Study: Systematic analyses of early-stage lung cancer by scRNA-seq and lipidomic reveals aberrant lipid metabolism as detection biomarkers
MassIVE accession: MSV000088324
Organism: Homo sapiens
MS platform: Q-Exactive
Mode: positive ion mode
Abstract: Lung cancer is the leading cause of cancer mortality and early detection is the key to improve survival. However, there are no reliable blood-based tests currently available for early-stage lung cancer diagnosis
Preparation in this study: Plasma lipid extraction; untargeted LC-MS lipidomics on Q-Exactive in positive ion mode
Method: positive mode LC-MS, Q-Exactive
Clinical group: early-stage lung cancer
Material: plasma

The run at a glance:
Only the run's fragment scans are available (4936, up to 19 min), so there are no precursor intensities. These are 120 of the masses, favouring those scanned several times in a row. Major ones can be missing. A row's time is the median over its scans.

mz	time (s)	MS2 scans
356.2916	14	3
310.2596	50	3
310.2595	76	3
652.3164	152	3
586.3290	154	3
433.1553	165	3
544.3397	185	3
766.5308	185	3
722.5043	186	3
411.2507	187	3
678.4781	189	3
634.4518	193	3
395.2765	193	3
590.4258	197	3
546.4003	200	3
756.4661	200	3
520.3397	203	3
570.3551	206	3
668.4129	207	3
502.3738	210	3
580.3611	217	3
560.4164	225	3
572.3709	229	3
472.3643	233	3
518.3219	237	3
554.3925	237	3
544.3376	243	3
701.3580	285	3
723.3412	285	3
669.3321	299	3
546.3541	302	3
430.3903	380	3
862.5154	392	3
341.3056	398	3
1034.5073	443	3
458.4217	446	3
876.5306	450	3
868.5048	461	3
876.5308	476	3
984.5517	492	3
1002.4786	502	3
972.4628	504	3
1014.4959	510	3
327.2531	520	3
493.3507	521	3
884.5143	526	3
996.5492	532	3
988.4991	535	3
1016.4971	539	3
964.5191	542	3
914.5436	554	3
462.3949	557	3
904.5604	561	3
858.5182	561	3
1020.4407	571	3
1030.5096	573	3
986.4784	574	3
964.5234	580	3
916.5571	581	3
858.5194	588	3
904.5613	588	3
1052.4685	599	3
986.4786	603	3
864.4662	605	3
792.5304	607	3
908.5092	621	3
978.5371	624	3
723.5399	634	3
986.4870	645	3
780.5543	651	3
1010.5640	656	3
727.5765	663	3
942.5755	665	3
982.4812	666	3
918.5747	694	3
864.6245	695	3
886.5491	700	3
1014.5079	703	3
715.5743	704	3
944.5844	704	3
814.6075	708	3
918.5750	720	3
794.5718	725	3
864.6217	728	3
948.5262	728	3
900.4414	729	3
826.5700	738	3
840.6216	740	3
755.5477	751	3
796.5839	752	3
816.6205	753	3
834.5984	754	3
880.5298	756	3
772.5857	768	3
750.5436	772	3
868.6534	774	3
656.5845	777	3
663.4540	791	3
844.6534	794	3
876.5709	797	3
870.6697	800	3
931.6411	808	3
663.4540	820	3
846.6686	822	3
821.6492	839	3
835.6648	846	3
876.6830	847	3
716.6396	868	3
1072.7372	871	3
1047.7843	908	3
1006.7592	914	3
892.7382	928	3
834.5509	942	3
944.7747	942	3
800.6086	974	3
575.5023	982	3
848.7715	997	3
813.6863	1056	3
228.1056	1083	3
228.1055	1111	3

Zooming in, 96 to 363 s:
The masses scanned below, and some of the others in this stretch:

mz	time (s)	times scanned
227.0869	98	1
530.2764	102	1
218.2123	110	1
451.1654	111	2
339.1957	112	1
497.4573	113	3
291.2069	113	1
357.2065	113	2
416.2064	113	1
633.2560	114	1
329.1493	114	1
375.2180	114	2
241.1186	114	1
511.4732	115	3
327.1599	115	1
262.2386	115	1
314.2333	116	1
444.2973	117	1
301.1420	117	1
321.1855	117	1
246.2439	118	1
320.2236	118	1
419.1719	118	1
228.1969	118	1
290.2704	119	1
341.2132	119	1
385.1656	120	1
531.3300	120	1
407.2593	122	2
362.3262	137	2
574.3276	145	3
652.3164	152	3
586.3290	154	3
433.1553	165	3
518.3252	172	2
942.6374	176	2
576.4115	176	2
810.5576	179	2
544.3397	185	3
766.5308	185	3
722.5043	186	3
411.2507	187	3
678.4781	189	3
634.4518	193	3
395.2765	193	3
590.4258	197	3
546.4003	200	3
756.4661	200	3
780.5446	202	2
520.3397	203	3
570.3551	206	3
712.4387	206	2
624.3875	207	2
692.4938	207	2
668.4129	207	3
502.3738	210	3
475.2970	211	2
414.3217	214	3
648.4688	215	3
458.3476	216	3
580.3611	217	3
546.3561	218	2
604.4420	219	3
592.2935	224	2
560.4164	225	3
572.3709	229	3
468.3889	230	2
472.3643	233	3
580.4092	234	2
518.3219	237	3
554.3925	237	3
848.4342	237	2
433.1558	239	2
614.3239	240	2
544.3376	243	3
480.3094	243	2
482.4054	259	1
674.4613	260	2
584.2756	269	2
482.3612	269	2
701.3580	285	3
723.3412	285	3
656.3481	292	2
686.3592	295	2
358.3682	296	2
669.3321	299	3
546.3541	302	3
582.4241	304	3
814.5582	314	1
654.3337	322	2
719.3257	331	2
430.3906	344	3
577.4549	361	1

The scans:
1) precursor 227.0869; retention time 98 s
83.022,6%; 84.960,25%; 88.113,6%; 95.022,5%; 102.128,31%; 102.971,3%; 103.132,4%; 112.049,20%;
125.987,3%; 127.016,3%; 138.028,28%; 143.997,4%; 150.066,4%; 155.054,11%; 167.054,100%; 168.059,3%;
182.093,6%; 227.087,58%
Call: Likely formula C5H12N6O3 ([M+Na]+, ion C5H12N6NaO3+).
Peak formulas, by exact mass: 227.087 = precursor; 167.054 = C4H8N4NaO2+ (CH4N2O lost); 138.028 = C3H5N3NaO2+ (C2H7N3O lost); 95.022 = C2H4N2NaO+ (C3H8N4O2 lost)
Structure candidates for C5H12N6O3 [M+Na]+, most likely first: 0.41 Dimethylene triurea, NC(=O)NCNC(=O)NCNC(N)=O; 0.59 none of these

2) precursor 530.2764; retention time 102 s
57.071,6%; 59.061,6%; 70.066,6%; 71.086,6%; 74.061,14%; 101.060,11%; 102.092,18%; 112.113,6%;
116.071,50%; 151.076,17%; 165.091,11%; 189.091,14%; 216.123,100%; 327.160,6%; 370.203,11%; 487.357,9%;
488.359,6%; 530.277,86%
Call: Likely formula C29H40NO8 ([M]+, ion C29H40NO8+). Likely class: Isoquinolines and derivatives.
Peak formulas, by exact mass: 530.277 = precursor; 370.203 = C22H28NO4+ (C7H12O4 lost); 327.160 = C20H23O4+; 216.123 = C10H18NO4+; 189.091 = C12H13O2+; 165.091 = C10H13O2+; 151.076 = C9H11O2+; 116.071 = C5H10NO2+; 112.113 = C7H14N+; 102.092 = C5H12NO+; 101.060 = C5H9O2+; 74.061 = C3H8NO+; 71.086 = C5H11+; 70.066 = C4H8N+; 57.071 = C4H9+

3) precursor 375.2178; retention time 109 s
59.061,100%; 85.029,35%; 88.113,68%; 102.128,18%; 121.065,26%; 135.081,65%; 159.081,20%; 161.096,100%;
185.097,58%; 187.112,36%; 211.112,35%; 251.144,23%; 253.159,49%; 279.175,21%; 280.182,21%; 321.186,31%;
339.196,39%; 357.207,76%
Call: [M+H]+ of C22H30O5; best candidate, uncertain: methylprednisolone, CC1CC2C(C(O)CC3(C)C2CCC3(O)C(=O)CO)C2(C)C=CC(=O)C=C12. Likely class: Steroids and steroid derivatives.
Peak formulas, by exact mass: 357.207 = C22H29O4+ (H2O lost); 339.196 = C22H27O3+ (2 H2O lost); 321.186 = C22H25O2+ (3 H2O lost); 279.175 = C20H23O+; 253.159 = C18H21O+ (C4H10O4 lost); 211.112 = C15H15O+ (C7H16O4 lost); 187.112 = C13H15O+ (C9H16O4 lost); 185.097 = C13H13O+ (C9H18O4 lost); 161.096 = C11H13O+; 159.081 = C11H11O+; 135.081 = C9H11O+; 121.065 = C8H9O+; 85.029 = C4H5O2+
Structure candidates for C22H30O5 [M+H]+, most likely first: 0.58 methylprednisolone, CC1CC2C(C(O)CC3(C)C2CCC3(O)C(=O)CO)C2(C)C=CC(=O)C=C12; 0.09 C=C1CC2(C)C(=CC1=O)CCC1C2C(O)CC2(C)C1CCC2(O)C(=O)CO; 0.05 CC1=CC(=O)C=C2CCC3C(C(O)CC4(C)C3CCC4(O)C(=O)CO)C12C; 0.28 none of these

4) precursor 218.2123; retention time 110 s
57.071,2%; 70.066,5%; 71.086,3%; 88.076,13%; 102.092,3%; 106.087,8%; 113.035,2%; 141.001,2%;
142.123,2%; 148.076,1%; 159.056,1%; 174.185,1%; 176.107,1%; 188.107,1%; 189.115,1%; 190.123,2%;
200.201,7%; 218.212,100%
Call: Likely formula C12H27NO2 ([M+H]+, ion C12H28NO2+). Likely class: Organonitrogen compounds.
Peak formulas, by exact mass: 218.212 = precursor; 200.201 = C12H26NO+ (H2O lost); 174.185 = C10H24NO+ (C2H4O lost); 106.087 = C4H12NO2+ (C8H16 lost); 102.092 = C5H12NO+ (C7H16O lost); 88.076 = C4H10NO+ (C8H18O lost); 71.086 = C5H11+ (C7H17NO2 lost); 70.066 = C4H8N+; 57.071 = C4H9+ (C8H19NO2 lost)
Structure candidates for C12H27NO2 [M+H]+, most likely first: 0.44 2-[2-hydroxyethyl(octyl)amino]ethanol, CCCCCCCCN(CCO)CCO; 0.56 none of these

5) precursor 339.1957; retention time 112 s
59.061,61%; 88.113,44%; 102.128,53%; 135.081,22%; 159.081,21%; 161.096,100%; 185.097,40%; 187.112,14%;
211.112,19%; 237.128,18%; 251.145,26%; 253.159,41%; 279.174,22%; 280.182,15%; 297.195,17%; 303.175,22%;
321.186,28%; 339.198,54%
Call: Elutes with scan 3, and together they fit one molecule, C22H30O5, as [M+H]+ there and [M+H-2H2O]+ here. The ion is then C22H27O3+.
Peak formulas, by exact mass: 339.198 = precursor; 321.186 = C22H25O2+ (H2O lost); 303.175 = C22H23O+ (2 H2O lost); 279.174 = C20H23O+ (C2H4O2 lost); 253.159 = C18H21O+ (C4H6O2 lost); 251.145 = C18H19O+ (C4H8O2 lost); 237.128 = C17H17O+ (C5H10O2 lost); 211.112 = C15H15O+ (C7H12O2 lost); 187.112 = C13H15O+ (C9H12O2 lost); 185.097 = C13H13O+ (C9H14O2 lost); 161.096 = C11H13O+ (C11H14O2 lost); 159.081 = C11H11O+ (C11H16O2 lost); 135.081 = C9H11O+

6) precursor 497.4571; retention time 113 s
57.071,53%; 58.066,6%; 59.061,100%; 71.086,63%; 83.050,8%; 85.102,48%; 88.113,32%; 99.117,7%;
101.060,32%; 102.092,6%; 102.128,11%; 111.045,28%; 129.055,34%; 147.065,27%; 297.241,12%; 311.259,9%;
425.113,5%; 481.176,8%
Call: The ion is C31H61O4+. Likely class: Fatty Acyls.
Peak formulas, by exact mass: 311.259 = C19H35O3+ (C12H26O lost); 297.241 = C18H33O3+; 147.065 = C6H11O4+; 129.055 = C6H9O3+; 111.045 = C6H7O2+; 101.060 = C5H9O2+; 99.117 = C7H15+; 85.102 = C6H13+; 83.050 = C5H7O+; 71.086 = C5H11+; 57.071 = C4H9+

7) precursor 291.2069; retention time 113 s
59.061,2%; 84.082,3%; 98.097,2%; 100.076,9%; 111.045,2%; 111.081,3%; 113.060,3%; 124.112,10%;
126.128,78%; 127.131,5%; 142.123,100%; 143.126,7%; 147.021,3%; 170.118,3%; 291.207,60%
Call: Likely formula C17H26N2O2 ([M+H]+, ion C17H27N2O2+).
Peak formulas, by exact mass: 291.207 = precursor; 142.123 = C8H16NO+ (C9H11NO lost); 126.128 = C8H16N+ (C9H11NO2 lost); 124.112 = C8H14N+ (C9H13NO2 lost); 100.076 = C5H10NO+ (C12H17NO lost)
Structure candidates for C17H26N2O2 [M+H]+, most likely first: 0.09 3-Hydroxy Ropivacaine, CCCN1CCCCC1C(=O)Nc1c(C)ccc(O)c1C; 0.04 CCC[N+]1([O-])CCCCC1C(=O)Nc1c(C)cccc1C (in silico); 0.87 none of these

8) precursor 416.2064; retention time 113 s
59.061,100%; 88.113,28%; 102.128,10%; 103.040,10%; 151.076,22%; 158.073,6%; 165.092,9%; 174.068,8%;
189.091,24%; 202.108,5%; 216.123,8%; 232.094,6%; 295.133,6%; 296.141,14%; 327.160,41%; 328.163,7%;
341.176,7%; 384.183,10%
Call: Likely formula C23H29NO6 ([M+H]+, ion C23H30NO6+).
Peak formulas, by exact mass: 384.183 = C22H26NO5+ (CH4O lost); 341.176 = C21H25O4+ (C2H5NO2 lost); 327.160 = C20H23O4+ (C3H7NO2 lost); 295.133 = C19H19O3+ (C4H11NO3 lost); 216.123 = C10H18NO4+; 202.108 = C9H16NO4+; 189.091 = C12H13O2+; 165.092 = C10H13O2+; 151.076 = C9H11O2+; 103.040 = C4H7O3+; 102.128 = C6H16N+; 88.113 = C5H14N+
Structure candidates for C23H29NO6 [M+H]+, most likely first: 0.18 CCOC(=O)N1CCc2cc(OC)c(OC)cc2C1Cc1ccc(OC)c(OC)c1; 0.16 COC(=O)N(C)CCc1cc(OC)c(OC)cc1C=Cc1ccc(OC)c(OC)c1; 0.11 COc1ccc(CC2c3cc(OC)c(OC)cc3CCN2CCC(=O)O)cc1OC; 0.55 none of these

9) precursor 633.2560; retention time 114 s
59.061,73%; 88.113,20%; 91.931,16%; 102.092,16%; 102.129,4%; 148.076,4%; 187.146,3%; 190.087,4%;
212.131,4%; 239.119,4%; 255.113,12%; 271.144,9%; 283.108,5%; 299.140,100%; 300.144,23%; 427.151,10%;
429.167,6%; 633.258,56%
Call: Ion formula probably C33H37N4O9+. The call may need more than this one scan.
Peak formulas, by exact mass: 633.258 = precursor; 299.140 = C17H19N2O3+; 283.108 = C16H15N2O3+; 255.113 = C15H15N2O2+; 212.131 = C11H18NO3+; 102.129 = C6H16N+; 102.092 = C5H12NO+; 88.113 = C5H14N+; 59.061 = C2H7N2+

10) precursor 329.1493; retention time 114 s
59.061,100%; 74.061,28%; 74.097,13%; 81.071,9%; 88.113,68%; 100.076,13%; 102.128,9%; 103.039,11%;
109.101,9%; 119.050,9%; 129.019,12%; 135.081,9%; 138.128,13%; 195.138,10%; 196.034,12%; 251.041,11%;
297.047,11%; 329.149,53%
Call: Small ions: 103.039 C4H7O3+, 102.128 C6H16N+, 88.113 C5H14N+, 81.071 C6H9+, 74.097 C4H12N+, 74.061 C3H8NO+, 59.061 C2H7N2+. Formula candidates: C18H21N2O4+ 0.35.

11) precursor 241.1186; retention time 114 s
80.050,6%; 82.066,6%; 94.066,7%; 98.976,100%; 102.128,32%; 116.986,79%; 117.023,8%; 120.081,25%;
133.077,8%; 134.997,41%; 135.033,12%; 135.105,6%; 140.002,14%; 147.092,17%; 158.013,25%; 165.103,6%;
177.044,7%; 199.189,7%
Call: Reads as calcium adduct ion (CaC5H21N4O4+).

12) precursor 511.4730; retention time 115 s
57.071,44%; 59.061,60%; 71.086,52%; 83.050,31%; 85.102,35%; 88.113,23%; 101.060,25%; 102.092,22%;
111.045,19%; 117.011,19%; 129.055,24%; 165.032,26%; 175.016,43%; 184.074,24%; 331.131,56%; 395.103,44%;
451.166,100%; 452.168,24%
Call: Ion formula probably C32H63O4+. Some main peaks are unassigned, so the spectrum may be mixed.

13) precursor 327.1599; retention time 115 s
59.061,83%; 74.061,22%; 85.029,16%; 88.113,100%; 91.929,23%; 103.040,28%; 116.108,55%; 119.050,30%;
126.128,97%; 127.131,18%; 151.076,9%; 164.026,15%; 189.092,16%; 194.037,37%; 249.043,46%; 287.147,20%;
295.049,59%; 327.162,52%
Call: Ion formula probably C20H23O4+. This scan alone may not settle the call. Some main peaks are unassigned, so the spectrum may be mixed.

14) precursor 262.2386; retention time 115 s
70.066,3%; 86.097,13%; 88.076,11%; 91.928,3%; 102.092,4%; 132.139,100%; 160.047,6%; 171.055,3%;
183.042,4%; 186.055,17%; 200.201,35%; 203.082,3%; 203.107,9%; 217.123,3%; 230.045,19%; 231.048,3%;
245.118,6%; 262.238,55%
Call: Ion formula probably C14H32NO3+.
Peak formulas, by exact mass: 262.238 = precursor; 200.201 = C12H26NO+ (C2H6O2 lost); 132.139 = C7H18NO+ (C7H14O2 lost); 88.076 = C4H10NO+ (C10H22O2 lost); 86.097 = C5H12N+ (C9H20O3 lost)
Structure candidates for C14H31NO3 [M+H]+, most likely first: 0.51 2-[2-(2-hydroxyethoxy)ethyl-octylamino]ethanol, CCCCCCCCN(CCO)CCOCCO; 0.49 none of these

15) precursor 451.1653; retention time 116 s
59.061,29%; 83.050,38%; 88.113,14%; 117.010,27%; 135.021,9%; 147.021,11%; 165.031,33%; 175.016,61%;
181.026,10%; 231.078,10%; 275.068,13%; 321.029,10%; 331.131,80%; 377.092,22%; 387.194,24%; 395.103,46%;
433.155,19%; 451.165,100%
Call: Ion formula probably C19H33O8P2+.
Peak formulas, by exact mass: 451.165 = precursor; 433.155 = C19H31O7P2+ (H2O lost); 395.103 = C15H25O8P2+ (C4H8 lost); 377.092 = C15H23O7P2+ (C4H10O lost); 321.029 = C11H15O7P2+ (C8H18O lost); 231.078 = C10H16O4P+; 181.026 = C5H10O5P+; 175.016 = C6H8O4P+; 165.031 = C5H10O4P+; 147.021 = C5H8O3P+; 135.021 = C4H8O3P+; 83.050 = C5H7O+

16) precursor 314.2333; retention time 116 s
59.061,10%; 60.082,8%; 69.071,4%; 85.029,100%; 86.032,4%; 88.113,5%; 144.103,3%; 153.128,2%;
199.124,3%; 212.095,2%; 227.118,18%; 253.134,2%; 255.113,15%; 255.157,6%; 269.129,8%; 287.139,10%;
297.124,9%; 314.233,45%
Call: The ion is C17H32NO4+. Likely class: Fatty Acyls.
Peak formulas, by exact mass: 314.233 = precursor; 88.113 = C5H14N+; 85.029 = C4H5O2+; 69.071 = C5H9+; 60.082 = C3H10N+

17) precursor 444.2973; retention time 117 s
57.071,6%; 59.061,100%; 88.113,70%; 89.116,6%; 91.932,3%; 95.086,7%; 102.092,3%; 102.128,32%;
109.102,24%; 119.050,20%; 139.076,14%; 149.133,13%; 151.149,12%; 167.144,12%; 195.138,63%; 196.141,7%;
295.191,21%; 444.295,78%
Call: Small ions: 109.102 C8H13+, 102.128 C6H16N+, 95.086 C7H11+, 88.113 C5H14N+, 59.061 C2H7N2+, 57.071 C4H9+.

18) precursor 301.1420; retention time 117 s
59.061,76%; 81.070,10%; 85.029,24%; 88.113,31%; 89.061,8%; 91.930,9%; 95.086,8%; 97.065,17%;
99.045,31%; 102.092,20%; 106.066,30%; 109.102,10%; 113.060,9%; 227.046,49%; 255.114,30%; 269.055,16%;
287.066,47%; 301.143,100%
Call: Small ions: 109.102 C8H13+, 106.066 C7H8N+, 95.086 C7H11+, 89.061 C4H9O2+, 88.113 C5H14N+, 85.029 C4H5O2+, 81.070 C6H9+, 59.061 C2H7N2+.

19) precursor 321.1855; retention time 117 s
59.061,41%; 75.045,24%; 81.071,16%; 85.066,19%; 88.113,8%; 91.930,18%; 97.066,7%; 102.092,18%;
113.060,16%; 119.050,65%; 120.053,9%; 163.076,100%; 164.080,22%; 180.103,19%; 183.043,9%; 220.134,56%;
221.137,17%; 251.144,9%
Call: Ion formula probably C22H25O2+. This ion alone may not settle the call.
Peak formulas, by exact mass: 251.144 = C18H19O+ (C4H6O lost); 163.076 = C10H11O2+ (C12H14 lost); 119.050 = C8H7O+; 113.060 = C6H9O2+; 97.066 = C6H9O+; 85.066 = C5H9O+; 81.071 = C6H9+; 75.045 = C3H7O2+

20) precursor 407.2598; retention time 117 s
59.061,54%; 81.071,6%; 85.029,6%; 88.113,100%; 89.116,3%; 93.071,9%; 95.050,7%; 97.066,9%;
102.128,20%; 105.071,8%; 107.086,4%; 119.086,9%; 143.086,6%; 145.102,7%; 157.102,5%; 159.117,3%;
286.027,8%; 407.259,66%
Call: Small ions: 143.086 C11H11+, 119.086 C9H11+, 105.071 C8H9+, 102.128 C6H16N+, 93.071 C7H9+, 88.113 C5H14N+, 85.029 C4H5O2+, 81.071 C6H9+, 59.061 C2H7N2+.

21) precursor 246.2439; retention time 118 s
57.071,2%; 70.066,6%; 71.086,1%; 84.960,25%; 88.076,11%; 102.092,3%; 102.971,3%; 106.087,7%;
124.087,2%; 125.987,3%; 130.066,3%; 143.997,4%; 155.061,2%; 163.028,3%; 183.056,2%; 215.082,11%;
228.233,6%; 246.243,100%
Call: The ion is C14H32NO2+.

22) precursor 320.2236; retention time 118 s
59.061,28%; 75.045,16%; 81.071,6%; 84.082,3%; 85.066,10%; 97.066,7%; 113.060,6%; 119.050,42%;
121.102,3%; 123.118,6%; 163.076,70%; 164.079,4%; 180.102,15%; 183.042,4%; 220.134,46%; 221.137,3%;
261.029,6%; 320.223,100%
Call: Likely formula C19H29NO3 ([M+H]+, ion C19H30NO3+).
Peak formulas, by exact mass: 320.223 = precursor; 220.134 = C13H18NO2+ (C6H12O lost); 180.102 = C10H14NO2+ (C9H16O lost); 163.076 = C10H11O2+ (C9H19NO lost); 123.118 = C9H15+ (C10H15NO3 lost); 121.102 = C9H13+ (C10H17NO3 lost); 119.050 = C8H7O+; 113.060 = C6H9O2+; 97.066 = C6H9O+; 85.066 = C5H9O+; 84.082 = C5H10N+; 81.071 = C6H9+; 75.045 = C3H7O2+

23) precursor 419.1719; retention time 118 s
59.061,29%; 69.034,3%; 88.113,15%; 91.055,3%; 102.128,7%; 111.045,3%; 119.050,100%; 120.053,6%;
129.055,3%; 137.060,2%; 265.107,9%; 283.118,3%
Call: Small ions: 102.128 C6H16N+, 88.113 C5H14N+, 59.061 C2H7N2+. Formula candidates: C23H23N4O4+ 0.23.

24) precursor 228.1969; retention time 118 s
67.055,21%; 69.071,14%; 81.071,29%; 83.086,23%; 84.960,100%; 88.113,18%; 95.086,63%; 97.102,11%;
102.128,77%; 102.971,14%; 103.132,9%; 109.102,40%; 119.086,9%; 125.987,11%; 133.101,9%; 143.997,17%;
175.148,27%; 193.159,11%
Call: The ion is C13H26NO2+.
Peak formulas, by exact mass: 193.159 = C13H21O+ (H2O + NH3 lost); 175.148 = C13H19+ (2 H2O + NH3 lost); 133.101 = C10H13+; 119.086 = C9H11+; 109.102 = C8H13+ (C5H13NO2 lost); 102.128 = C6H16N+ (C7H10O2 lost); 97.102 = C7H13+ (C6H13NO2 lost); 95.086 = C7H11+ (C6H15NO2 lost); 88.113 = C5H14N+ (C8H12O2 lost); 83.086 = C6H11+ (C7H15NO2 lost); 81.071 = C6H9+ (C7H17NO2 lost); 69.071 = C5H9+ (C8H17NO2 lost); 67.055 = C5H7+ (C8H19NO2 lost)

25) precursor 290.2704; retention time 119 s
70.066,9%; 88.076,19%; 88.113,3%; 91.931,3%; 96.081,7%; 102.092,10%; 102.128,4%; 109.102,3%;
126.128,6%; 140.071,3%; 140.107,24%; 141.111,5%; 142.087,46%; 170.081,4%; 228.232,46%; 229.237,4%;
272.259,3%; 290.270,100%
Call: Ion formula probably C16H36NO3+.
Peak formulas, by exact mass: 290.270 = precursor; 272.259 = C16H34NO2+ (H2O lost); 228.232 = C14H30NO+ (C2H6O2 lost); 140.107 = C8H14NO+; 126.128 = C8H16N+; 109.102 = C8H13+; 102.128 = C6H16N+ (C10H20O3 lost); 102.092 = C5H12NO+ (C11H24O2 lost); 96.081 = C6H10N+; 88.113 = C5H14N+; 88.076 = C4H10NO+; 70.066 = C4H8N+

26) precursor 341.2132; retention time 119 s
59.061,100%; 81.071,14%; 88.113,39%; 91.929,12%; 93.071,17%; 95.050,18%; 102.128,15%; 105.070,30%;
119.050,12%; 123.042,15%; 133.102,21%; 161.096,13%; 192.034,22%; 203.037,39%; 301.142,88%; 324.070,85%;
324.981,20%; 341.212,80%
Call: Small ions: 133.102 C10H13+, 105.070 C8H9+, 102.128 C6H16N+, 93.071 C7H9+, 88.113 C5H14N+, 81.071 C6H9+, 59.061 C2H7N2+.

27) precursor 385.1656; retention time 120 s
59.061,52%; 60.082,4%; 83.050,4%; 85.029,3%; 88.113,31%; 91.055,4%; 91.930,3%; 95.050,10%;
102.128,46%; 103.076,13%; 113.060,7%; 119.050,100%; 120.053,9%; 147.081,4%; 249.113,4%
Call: Ion formula probably C22H25O6+. Some main peaks are unassigned, so the spectrum may be mixed.

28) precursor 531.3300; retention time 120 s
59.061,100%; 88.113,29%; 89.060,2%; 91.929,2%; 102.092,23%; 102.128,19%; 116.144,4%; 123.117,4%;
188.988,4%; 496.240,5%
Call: Small ions: 102.128 C6H16N+, 88.113 C5H14N+, 59.061 C2H7N2+.

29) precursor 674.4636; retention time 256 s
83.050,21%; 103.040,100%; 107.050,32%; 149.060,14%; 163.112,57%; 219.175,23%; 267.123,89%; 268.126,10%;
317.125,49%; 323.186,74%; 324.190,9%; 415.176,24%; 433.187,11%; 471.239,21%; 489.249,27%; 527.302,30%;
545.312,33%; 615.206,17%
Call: Likely formula C39H60O8 ([M+NH4]+, ion C39H64NO8+).
Peak formulas, by exact mass: 545.312 = C31H45O8+ (C8H19N lost); 489.249 = C27H37O8+ (C12H27N lost); 433.187 = C23H29O8+; 323.186 = C18H27O5+; 317.125 = C14H21O8+; 267.123 = C14H19O5+; 219.175 = C15H23O+; 163.112 = C11H15O+; 149.060 = C9H9O2+; 107.050 = C7H7O+; 103.040 = C4H7O3+; 83.050 = C5H7O+
Structure candidates for C39H60O8 [M+NH4]+, most likely first: 0.48 CC(C)(C)c1cc(CCC(=O)OCC(CO)(CO)COC(=O)CCc2cc(C(C)(C)C)c(O)c(C(C)(C)C)c2)cc(C(C)(C)C)c1O; 0.52 none of these

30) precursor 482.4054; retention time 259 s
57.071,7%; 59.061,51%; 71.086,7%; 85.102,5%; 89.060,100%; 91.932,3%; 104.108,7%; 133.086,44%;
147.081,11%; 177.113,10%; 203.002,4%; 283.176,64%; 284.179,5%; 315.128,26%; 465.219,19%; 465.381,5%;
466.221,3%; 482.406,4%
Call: Likely formula C25H52O7 ([M+NH4]+, ion C25H56NO7+). Likely class: Organooxygen compounds.
Peak formulas, by exact mass: 482.406 = precursor; 465.381 = C25H53O7+ (NH3 lost); 283.176 = C12H27O7+ (C13H29N lost); 147.081 = C10H11O+; 85.102 = C6H13+; 71.086 = C5H11+; 57.071 = C4H9+
Structure candidates for C25H52O7 [M+NH4]+, most likely first: 0.50 CCCCCCCCCCCCCOCCOCCOCCOCCOCCOCCO; 0.50 none of these

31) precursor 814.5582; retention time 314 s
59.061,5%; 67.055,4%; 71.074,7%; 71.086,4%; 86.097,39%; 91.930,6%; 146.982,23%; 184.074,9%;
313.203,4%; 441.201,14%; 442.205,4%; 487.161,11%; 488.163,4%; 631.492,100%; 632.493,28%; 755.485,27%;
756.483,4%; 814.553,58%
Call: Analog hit: PC 34:1 | [M+Na]+ | delta +31.9898 | +O2. Ion C42H82NNaO10P+, neutral C42H82NO10P. The link is tentative.
Peak formulas, by exact mass: 814.553 = precursor; 756.483 = C38H72NNaO10P+ (C4H10 lost); 755.485 = C39H73NaO10P+ (C3H9N lost); 146.982 = C2H5NaO4P+; 86.097 = C5H12N+

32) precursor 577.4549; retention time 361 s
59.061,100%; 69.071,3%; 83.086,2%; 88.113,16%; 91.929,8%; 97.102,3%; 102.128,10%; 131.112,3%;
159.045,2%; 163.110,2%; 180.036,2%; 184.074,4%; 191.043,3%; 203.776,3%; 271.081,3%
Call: Small ions: 102.128 C6H16N+, 88.113 C5H14N+, 59.061 C2H7N2+.

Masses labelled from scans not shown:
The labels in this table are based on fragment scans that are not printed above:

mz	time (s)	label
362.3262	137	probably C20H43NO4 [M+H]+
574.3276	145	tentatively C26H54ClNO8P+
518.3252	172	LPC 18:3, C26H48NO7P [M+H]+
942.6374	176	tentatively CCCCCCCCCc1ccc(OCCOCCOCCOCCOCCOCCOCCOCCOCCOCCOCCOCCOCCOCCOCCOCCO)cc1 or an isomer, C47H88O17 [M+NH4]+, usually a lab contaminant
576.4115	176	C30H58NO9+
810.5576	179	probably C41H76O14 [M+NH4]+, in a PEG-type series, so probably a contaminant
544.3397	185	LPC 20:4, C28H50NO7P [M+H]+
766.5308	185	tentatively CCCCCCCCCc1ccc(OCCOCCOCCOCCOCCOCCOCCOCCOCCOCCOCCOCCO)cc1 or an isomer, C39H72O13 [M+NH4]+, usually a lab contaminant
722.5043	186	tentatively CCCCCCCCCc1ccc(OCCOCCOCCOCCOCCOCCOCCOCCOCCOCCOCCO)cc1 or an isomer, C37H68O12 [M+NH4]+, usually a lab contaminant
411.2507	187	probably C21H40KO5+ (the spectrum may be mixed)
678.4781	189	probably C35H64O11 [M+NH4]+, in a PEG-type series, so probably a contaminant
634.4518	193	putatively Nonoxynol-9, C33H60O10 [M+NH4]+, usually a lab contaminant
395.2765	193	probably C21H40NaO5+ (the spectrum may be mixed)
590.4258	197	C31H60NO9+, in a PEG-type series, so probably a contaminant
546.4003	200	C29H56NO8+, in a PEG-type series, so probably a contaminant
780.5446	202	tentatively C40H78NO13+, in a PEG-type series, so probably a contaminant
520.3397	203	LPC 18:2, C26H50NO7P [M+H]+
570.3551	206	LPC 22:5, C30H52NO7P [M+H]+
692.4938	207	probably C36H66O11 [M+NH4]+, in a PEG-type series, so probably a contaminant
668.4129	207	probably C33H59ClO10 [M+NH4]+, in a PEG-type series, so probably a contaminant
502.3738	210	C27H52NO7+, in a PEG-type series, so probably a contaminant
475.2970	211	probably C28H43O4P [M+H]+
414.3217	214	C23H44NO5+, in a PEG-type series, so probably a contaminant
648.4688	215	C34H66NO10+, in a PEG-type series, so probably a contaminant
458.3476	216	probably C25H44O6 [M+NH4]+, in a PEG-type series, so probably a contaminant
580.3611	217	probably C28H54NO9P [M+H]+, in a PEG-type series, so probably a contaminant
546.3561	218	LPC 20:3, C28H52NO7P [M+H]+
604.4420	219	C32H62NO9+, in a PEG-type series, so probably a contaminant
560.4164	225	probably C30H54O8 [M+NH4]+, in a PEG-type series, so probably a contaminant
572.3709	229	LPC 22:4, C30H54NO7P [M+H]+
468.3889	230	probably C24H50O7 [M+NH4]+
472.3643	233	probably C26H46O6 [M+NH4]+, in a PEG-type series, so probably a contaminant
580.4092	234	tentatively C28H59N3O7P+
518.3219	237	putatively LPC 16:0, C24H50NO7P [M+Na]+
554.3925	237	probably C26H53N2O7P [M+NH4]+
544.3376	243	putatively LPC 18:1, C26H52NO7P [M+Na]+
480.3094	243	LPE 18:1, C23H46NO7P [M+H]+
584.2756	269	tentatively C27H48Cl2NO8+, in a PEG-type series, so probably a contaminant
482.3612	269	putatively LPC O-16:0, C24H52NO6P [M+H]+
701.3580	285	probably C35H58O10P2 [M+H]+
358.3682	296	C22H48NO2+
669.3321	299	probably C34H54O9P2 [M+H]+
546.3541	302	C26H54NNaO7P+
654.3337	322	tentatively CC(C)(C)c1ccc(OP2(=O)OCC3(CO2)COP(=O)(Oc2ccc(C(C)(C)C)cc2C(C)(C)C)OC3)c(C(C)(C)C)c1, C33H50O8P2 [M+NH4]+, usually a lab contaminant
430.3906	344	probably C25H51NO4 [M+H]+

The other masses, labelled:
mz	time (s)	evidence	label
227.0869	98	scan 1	probably C5H12N6O3 [M+Na]+
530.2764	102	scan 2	probably C29H40NO8 [M]+
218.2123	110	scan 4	probably C12H27NO2 [M+H]+
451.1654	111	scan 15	tentatively C19H33O8P2+
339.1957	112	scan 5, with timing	probably [M+H-2H2O]+ of the molecule that gives 375.2180 (tentatively methylprednisolone)
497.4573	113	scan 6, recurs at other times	C31H61O4+ (perhaps background, or a peak's tail)
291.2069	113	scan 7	probably C17H26N2O2 [M+H]+
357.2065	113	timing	probably [M+H-H2O]+ of the molecule that gives 375.2180 (tentatively methylprednisolone)
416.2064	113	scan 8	probably C23H29NO6 [M+H]+
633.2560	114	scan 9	tentatively C33H37N4O9+
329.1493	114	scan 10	unlabelled
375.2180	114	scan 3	tentatively methylprednisolone, C22H30O5 [M+H]+
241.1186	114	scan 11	probably a calcium adduct ion
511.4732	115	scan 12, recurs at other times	tentatively C32H63O4+ (the spectrum may be mixed) (perhaps background, or a peak's tail)
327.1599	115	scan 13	tentatively C20H23O4+ (the spectrum may be mixed)
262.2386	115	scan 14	tentatively C14H32NO3+
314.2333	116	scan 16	C17H32NO4+
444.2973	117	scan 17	unlabelled
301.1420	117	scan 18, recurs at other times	unlabelled (perhaps background, or a peak's tail)
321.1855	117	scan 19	tentatively C22H25O2+
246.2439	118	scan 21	probably C14H32NO2+
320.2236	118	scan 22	probably C19H29NO3 [M+H]+
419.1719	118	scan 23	unlabelled
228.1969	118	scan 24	C13H26NO2+
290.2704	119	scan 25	tentatively C16H36NO3+
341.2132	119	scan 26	unlabelled
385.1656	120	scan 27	tentatively C22H25O6+ (the spectrum may be mixed)
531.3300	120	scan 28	unlabelled
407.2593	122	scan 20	unlabelled
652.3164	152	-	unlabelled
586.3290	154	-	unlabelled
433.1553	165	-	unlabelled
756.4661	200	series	probably a PEG-type polymer or detergent, one of a series with steps of C2H4O
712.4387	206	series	probably a PEG-type polymer or detergent, one of a series with steps of C2H4O
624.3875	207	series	probably a PEG-type polymer or detergent, one of a series with steps of C2H4O
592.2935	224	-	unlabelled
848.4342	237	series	probably a PEG-type polymer or detergent, one of a series with steps of C2H4O
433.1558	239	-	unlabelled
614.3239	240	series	probably a PEG-type polymer or detergent, one of a series with steps of C2H4O
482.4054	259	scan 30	probably C25H52O7 [M+NH4]+
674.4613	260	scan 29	probably C39H60O8 [M+NH4]+
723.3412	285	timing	probably [M+Na]+ of the molecule that gives 701.3580 (C35H58O10P2)
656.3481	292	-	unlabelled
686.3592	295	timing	probably [M+NH4]+ of the molecule that gives 669.3321 (C34H54O9P2)
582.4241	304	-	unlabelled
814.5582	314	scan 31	probably C42H82NO10P [M+Na]+
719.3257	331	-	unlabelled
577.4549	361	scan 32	unlabelled

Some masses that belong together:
- At 114 s, 3 masses probably come from one molecule, tentatively methylprednisolone (C22H30O5): 375.2180 [M+H]+, 357.2065 [M+H-H2O]+ and 339.1957 [M+H-2H2O]+.
- At 285 s, 2 masses probably come from one molecule, C35H58O10P2: 701.3580 [M+H]+ and 723.3412 [M+Na]+.
- At 299 s, 2 masses probably come from one molecule, C34H54O9P2: 669.3321 [M+H]+ and 686.3592 [M+NH4]+.